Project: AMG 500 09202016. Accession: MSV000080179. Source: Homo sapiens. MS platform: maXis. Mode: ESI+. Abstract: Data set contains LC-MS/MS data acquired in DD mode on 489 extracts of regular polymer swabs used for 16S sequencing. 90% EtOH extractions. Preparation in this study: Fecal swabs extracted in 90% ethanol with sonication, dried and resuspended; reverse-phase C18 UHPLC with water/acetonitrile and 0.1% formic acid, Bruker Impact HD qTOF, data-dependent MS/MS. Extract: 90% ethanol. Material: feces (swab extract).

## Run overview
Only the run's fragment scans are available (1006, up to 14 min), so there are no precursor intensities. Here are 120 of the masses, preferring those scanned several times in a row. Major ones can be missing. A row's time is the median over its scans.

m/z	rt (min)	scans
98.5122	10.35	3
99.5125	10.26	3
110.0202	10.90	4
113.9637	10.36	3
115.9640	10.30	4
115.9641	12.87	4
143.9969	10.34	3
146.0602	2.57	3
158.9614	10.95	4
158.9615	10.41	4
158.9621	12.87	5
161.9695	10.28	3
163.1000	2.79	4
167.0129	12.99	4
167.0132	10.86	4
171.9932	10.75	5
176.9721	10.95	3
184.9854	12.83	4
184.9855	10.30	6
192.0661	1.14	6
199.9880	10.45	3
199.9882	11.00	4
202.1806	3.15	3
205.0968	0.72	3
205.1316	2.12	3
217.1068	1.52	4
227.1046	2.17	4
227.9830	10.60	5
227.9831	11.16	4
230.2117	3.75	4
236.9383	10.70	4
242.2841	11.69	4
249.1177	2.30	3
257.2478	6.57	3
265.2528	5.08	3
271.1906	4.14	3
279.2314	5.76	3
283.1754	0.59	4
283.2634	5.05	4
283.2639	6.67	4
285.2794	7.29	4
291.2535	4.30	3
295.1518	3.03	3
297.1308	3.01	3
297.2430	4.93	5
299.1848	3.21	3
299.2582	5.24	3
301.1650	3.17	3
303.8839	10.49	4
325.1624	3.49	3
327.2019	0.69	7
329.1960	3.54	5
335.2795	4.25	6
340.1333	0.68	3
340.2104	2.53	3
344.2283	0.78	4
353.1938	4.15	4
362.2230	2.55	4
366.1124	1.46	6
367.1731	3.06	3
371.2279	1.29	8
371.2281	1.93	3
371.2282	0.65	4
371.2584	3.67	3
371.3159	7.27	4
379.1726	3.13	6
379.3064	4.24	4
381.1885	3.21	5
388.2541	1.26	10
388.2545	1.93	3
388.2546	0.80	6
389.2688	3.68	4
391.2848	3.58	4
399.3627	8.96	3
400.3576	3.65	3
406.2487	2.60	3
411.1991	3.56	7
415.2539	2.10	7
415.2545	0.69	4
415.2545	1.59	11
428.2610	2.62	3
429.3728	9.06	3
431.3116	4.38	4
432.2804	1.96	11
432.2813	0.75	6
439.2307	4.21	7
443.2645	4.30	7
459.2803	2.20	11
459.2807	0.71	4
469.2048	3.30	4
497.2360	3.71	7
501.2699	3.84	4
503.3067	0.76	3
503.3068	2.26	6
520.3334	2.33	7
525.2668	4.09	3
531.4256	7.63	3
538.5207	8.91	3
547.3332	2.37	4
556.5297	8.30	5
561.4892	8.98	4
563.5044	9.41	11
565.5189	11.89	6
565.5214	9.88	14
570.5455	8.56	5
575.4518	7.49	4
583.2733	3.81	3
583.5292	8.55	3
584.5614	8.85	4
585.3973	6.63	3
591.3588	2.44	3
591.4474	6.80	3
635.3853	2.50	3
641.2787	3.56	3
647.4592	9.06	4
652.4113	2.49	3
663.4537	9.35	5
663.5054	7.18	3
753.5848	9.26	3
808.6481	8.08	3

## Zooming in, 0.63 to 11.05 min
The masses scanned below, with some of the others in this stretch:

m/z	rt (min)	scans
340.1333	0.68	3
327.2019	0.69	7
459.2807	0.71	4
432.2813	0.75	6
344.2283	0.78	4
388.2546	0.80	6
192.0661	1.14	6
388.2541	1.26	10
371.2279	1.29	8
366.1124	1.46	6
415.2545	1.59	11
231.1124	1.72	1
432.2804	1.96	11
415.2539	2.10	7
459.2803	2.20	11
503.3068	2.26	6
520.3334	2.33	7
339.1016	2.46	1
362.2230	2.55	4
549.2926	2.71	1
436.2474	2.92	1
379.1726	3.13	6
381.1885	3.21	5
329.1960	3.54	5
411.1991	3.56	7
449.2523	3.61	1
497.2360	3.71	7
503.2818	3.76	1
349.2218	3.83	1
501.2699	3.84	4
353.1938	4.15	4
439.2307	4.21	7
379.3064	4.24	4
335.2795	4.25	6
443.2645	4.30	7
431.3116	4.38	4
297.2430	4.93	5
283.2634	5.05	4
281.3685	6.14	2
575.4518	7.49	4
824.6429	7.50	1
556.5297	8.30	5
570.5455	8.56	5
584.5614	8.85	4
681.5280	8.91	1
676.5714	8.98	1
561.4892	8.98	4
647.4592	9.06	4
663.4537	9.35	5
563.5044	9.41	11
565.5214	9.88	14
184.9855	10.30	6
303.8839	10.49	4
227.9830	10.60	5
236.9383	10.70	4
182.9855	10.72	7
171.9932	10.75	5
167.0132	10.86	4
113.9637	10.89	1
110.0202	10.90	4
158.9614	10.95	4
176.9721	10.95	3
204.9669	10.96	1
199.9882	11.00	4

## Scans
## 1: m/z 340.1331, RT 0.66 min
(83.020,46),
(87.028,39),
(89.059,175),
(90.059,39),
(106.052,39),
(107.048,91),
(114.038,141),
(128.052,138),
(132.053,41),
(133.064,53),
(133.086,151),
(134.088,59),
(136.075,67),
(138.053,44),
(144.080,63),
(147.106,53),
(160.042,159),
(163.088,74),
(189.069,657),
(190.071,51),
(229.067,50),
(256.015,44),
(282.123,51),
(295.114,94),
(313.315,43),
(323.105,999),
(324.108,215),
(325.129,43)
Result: Losses from the precursor: NH3 to 323.105. C15H22N3O4S+; most likely C15H21N3O4S as [M+H]+. No structure assigned. Confidence 0.75.
Ranked candidates for C15H21N3O4S [M+H]+: CC1(C)SC(CNC(=O)C(N)c2ccc(O)cc2)NC1C(=O)O (0.48); not listed (0.52)

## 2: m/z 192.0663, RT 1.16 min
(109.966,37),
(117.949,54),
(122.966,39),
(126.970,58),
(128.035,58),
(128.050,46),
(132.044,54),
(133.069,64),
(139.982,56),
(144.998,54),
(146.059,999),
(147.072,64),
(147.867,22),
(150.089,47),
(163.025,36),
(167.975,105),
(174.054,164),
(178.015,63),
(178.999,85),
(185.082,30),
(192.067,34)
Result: Losses from the precursor: CH2O2 to 146.059. C10H10NO3+; most likely C10H9NO3 as [M+H]+. No structure assigned. This scan alone may not settle the call. Confidence 0.86.
Ranked candidates for C10H9NO3 [M+H]+: (2-oxo-2,3-dihydro-1H-indol-3-yl)acetic acid, O=C(O)CC1C(O)=Nc2ccccc21 (0.18); 3-oxo-2,4-dihydro-1H-quinoline-2-carboxylic acid, O=C(O)C1Nc2ccccc2CC1=O (0.05); 2-oxo-1,2,3,4-tetrahydroquinoline-4-carboxylic acid, O=C(O)C1CC(O)=Nc2ccccc21 (0.03); 5-hydroxyindole-3-acetic acid, O=C(O)Cc1c[nH]c2ccc(O)cc12 (0.03); not listed (0.71)

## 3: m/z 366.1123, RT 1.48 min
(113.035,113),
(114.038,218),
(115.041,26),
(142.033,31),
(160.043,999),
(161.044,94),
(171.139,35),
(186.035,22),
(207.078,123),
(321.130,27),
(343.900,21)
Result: C16H20N3O5S+; most likely C16H19N3O5S as [M+H]+. No structure assigned. This scan alone may not settle the call. Confidence 0.80.
Ranked candidates for C16H19N3O5S [M+H]+: Amoxicillin, CC1(C)SC2C(NC(=O)C(N)c3ccc(O)cc3)C(=O)N2C1C(=O)O (0.18); not listed (0.82)

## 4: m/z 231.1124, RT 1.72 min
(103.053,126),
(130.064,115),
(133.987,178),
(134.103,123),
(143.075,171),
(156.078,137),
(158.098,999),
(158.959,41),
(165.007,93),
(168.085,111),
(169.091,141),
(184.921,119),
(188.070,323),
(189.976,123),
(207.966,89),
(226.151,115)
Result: Ion formula probably C13H15N2O2+.

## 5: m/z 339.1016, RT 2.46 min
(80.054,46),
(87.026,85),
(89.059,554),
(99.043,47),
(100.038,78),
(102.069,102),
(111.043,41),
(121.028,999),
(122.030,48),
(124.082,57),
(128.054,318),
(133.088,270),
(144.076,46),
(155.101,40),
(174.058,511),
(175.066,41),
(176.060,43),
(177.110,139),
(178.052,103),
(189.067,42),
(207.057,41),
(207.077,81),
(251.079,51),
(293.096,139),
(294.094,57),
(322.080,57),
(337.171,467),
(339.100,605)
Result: Losses from the precursor: CH2O2 to 293.096. Fragments with one fitting formula: 89.059 C4H9O2+. Formula candidates: C15H19N2O5S+, score 0.36. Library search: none.

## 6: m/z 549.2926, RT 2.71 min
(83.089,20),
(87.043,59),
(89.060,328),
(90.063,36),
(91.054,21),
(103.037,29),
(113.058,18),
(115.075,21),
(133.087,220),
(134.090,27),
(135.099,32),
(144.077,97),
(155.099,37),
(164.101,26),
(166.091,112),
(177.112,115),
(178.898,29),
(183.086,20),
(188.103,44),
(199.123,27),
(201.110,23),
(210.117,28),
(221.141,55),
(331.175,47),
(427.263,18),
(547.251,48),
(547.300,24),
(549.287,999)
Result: Fragments with one fitting formula: 91.054 C7H7+, 89.060 C4H9O2+. No confident formula. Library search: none.

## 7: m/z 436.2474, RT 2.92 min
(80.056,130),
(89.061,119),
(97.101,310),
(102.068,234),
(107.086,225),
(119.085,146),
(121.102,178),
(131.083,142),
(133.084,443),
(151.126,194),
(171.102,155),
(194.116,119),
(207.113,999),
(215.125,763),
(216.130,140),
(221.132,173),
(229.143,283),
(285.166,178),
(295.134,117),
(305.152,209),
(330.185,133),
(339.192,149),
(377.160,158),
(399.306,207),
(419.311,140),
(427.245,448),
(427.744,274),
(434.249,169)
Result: Fragments with one fitting formula: 171.102 C9H15O3+, 119.085 C9H11+, 107.086 C8H11+, 97.101 C7H13+. No confident formula. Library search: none.

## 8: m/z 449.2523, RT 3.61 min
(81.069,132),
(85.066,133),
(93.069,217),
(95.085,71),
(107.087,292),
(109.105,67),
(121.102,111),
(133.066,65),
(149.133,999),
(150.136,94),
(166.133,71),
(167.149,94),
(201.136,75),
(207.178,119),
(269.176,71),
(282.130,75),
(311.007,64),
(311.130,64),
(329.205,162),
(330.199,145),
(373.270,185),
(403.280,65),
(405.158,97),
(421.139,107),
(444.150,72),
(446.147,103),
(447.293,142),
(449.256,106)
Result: Fragments with one fitting formula: 149.133 C11H17+, 121.102 C9H13+. No confident formula. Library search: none.

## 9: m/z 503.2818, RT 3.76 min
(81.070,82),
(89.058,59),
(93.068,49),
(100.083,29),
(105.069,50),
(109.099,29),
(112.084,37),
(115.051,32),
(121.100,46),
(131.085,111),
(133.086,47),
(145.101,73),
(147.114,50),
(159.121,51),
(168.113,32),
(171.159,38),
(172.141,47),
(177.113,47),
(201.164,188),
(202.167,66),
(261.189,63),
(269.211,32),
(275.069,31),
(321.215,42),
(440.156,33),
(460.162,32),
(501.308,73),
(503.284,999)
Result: Fragments with one fitting formula: 145.101 C11H13+, 133.086 C6H13O3+, 131.085 C10H11+, 105.069 C8H9+, 81.070 C6H9+. No confident formula. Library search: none.

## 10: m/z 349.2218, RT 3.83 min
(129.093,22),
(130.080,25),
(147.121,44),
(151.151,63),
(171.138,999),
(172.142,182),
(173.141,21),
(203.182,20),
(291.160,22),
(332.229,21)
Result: Ion formula probably C17H33O7+. Confidence 0.61.
Ranked candidates for C17H32O7 [M+H]+: 3-[2-[2-(2-octanoyloxyethoxy)ethoxy]ethoxy]propanoic acid, CCCCCCCC(=O)OCCOCCOCCOCCC(=O)O (0.04); CCCCCCCC(=O)OCCOCC(COCCO)OC(C)=O (in silico) (0.04); CCCCC(CC)C(=O)OCCOCCOCCOCCC(=O)O (0.03); not listed (0.89)

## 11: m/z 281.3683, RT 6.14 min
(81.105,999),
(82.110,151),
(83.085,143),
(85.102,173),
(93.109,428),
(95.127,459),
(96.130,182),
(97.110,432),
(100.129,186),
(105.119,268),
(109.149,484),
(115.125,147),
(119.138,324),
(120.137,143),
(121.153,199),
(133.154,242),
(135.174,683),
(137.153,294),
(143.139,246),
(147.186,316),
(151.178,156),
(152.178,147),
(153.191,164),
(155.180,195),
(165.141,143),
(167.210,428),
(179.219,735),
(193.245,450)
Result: No confident formula. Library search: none.

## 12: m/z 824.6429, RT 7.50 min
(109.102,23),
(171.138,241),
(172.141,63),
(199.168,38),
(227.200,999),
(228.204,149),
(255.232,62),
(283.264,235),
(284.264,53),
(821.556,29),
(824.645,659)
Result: C44H90NO12+; most likely C44H86O12 as [M+NH4]+. No structure assigned. Confidence 0.78.
Ranked candidates for C44H86O12 [M+NH4]+: CCCCCCCCCCCCCC(=O)OCCOCCOCCOCCOCCOCCOCCOCCOCCOC(=O)CCCCCCCCCCC (in silico) (0.19); not listed (0.81)

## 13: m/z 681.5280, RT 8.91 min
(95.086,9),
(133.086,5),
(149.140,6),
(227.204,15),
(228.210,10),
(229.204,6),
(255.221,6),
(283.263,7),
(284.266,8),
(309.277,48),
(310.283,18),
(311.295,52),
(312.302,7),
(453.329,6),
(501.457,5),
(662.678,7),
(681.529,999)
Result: [M+Na]+ of C38H74O8; a weak lead is CCCCCCCCCCCCCCCC(=O)OCCOCCOCCOCCOCCOC(=O)CCCCCCCCCCC or something close to it. Another ion of the same compound would help confirm this. Confidence 0.66.

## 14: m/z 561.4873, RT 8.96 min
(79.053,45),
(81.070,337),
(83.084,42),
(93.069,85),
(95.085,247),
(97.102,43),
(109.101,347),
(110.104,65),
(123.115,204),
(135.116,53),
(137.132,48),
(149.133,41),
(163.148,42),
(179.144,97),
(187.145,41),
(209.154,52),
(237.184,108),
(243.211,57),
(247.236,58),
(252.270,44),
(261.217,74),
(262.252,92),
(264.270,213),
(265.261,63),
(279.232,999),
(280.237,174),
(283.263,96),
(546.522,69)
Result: Ion formula probably C36H65O4+. Confidence 0.78.

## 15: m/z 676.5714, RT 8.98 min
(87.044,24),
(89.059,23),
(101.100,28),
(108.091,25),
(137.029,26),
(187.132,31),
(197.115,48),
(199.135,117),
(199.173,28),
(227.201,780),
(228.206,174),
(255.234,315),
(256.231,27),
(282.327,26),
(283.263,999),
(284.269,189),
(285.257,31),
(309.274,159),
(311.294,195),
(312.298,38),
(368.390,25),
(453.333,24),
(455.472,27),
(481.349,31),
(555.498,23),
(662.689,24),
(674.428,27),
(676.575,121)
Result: Comes out with scan 13, and together they fit one molecule, C38H74O8, as [M+Na]+ there and [M+NH4]+ here. [M+NH4]+ of C38H74O8; a weak lead is CCCCCCCCCCCCCCCC(=O)OCCOCCOCCOCCOCCOC(=O)CCCCCCCCCCC or something close to it. Confidence 0.69.

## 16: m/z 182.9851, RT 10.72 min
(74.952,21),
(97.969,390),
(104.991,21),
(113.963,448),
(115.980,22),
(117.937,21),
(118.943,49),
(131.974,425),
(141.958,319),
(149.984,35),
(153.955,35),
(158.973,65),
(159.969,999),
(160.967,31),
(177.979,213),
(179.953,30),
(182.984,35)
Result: Likely inorganic or metal-containing ion. Confidence 0.80.

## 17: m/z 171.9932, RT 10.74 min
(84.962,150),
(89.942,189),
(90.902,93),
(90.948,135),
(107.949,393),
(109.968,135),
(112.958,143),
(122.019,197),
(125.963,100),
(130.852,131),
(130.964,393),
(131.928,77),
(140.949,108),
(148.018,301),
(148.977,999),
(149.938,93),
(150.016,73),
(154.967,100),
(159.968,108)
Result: Likely inorganic or metal-containing ion. Confidence 0.80.

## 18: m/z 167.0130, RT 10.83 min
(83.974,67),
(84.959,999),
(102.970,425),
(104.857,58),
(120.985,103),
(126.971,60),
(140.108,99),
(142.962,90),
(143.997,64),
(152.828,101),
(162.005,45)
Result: Reads as calcium adduct ion (CaC5H7N2O2+). Confidence 0.83.

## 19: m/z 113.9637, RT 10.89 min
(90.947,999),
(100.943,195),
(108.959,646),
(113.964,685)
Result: Reads as iron adduct ion (FeC2H4NO+). Confidence 0.96.

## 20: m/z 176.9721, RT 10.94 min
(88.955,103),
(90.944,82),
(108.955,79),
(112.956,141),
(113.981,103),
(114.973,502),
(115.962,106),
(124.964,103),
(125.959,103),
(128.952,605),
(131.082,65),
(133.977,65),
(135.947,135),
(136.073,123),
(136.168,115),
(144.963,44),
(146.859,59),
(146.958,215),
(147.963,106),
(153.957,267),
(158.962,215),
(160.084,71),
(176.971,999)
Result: Likely inorganic or metal-containing ion. Confidence 0.80.

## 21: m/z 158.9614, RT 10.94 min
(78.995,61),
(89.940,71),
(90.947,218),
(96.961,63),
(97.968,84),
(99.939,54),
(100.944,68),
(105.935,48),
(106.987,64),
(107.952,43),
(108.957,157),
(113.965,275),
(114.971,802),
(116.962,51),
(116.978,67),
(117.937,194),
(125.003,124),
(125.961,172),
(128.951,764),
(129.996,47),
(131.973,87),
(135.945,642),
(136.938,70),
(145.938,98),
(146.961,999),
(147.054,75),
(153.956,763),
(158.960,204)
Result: Likely salt cluster ion. Confidence 0.80.

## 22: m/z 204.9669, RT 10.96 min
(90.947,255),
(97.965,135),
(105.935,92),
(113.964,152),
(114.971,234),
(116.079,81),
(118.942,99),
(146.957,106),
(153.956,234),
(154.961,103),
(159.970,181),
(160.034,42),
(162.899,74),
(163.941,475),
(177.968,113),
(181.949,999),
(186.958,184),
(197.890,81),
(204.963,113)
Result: Likely inorganic or metal-containing ion. Confidence 0.80.

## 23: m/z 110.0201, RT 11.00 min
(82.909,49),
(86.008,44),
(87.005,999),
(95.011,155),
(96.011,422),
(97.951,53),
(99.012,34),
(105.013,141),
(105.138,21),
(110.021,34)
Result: Likely inorganic or metal-containing ion. This scan alone may not settle the call. Confidence 0.90.

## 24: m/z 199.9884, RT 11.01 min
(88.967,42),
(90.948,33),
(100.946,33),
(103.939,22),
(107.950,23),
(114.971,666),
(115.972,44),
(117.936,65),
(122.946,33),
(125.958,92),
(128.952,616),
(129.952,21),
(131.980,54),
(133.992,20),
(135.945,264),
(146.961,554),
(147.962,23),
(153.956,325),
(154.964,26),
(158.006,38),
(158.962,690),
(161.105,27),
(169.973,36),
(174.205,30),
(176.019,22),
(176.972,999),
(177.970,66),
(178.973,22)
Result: Likely inorganic or metal-containing ion. Confidence 0.80.

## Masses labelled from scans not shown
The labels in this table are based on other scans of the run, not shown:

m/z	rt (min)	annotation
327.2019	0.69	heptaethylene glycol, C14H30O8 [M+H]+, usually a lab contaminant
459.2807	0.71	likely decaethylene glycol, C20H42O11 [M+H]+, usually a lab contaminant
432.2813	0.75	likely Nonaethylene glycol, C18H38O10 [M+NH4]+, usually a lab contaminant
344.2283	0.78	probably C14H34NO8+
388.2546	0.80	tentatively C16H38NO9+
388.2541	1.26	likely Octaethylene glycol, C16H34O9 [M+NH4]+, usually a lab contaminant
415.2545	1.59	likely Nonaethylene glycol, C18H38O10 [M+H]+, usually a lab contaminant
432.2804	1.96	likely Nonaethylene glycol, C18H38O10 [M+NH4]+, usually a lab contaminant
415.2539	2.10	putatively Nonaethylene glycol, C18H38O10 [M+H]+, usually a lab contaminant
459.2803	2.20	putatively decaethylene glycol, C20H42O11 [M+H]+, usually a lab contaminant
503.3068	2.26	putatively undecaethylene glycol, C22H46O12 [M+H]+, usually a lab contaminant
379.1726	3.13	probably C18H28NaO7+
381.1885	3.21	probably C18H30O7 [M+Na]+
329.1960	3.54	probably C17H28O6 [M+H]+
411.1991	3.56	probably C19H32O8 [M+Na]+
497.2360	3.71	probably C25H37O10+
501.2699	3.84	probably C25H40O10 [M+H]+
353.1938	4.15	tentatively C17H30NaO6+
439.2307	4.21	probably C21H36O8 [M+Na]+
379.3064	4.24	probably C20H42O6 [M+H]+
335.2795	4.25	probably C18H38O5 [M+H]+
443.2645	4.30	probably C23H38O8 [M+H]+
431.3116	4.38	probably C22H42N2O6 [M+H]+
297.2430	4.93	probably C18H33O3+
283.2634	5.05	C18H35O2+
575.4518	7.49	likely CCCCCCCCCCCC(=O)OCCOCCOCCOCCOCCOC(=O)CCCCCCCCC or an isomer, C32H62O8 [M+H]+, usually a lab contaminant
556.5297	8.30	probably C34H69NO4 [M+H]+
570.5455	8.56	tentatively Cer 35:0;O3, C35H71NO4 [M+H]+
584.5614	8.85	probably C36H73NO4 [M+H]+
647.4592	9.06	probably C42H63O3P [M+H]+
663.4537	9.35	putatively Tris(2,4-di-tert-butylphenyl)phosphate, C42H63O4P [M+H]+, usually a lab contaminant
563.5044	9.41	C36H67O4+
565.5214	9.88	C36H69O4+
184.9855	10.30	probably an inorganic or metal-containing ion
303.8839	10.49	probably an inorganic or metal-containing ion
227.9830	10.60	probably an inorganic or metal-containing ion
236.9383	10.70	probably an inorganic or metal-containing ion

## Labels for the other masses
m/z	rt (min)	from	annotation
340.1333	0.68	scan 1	probably C15H21N3O4S [M+H]+
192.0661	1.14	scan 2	probably C10H9NO3 [M+H]+
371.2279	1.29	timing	probably [M+H]+ of the molecule that gives 388.2541 (likely Octaethylene glycol), usually a lab contaminant
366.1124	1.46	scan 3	probably C16H19N3O5S [M+H]+
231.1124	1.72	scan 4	tentatively C13H15N2O2+
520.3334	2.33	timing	probably [M+NH4]+ of the molecule that gives 503.3068 (putatively undecaethylene glycol), usually a lab contaminant
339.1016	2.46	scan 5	unlabelled
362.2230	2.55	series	probably an ethoxylated polymer, in a series with steps of C2H4O
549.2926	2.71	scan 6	unlabelled
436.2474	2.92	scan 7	unlabelled
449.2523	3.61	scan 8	unlabelled
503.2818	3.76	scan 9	unlabelled
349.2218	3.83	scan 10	tentatively C17H33O7+
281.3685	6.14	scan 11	unlabelled
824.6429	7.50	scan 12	probably C44H86O12 [M+NH4]+
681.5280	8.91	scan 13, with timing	probably [M+Na]+ of the molecule that gives 676.5714 (C38H74O8), usually a lab contaminant
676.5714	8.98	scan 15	tentatively CCCCCCCCCCCCCCCC(=O)OCCOCCOCCOCCOCCOC(=O)CCCCCCCCCCC or an isomer, C38H74O8 [M+NH4]+, usually a lab contaminant
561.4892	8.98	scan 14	tentatively C36H65O4+
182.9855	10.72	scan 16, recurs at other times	probably an inorganic or metal-containing ion (perhaps background, or a peak's tail)
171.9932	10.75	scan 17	probably an inorganic or metal-containing ion
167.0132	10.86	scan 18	probably a calcium adduct ion
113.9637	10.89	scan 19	probably an iron adduct ion
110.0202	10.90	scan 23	probably an inorganic or metal-containing ion
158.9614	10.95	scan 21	probably a salt cluster ion
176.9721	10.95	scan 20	probably an inorganic or metal-containing ion
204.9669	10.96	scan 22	probably an inorganic or metal-containing ion
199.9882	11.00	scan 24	probably an inorganic or metal-containing ion

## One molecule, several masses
- At 1.26 min, 2 masses probably come from one molecule, likely Octaethylene glycol (C16H34O9), usually a lab contaminant: 388.2541 [M+NH4]+ and 371.2279 [M+H]+.
- At 2.26 min, 2 masses probably come from one molecule, putatively undecaethylene glycol (C22H46O12), usually a lab contaminant: 503.3068 [M+H]+ and 520.3334 [M+NH4]+.
- At 8.98 min, 2 masses probably come from one molecule, tentatively CCCCCCCCCCCCCCCC(=O)OCCOCCOCCOCCOCCOC(=O)CCCCCCCCCCC or an isomer (C38H74O8), usually a lab contaminant: 676.5714 [M+NH4]+ and 681.5280 [M+Na]+.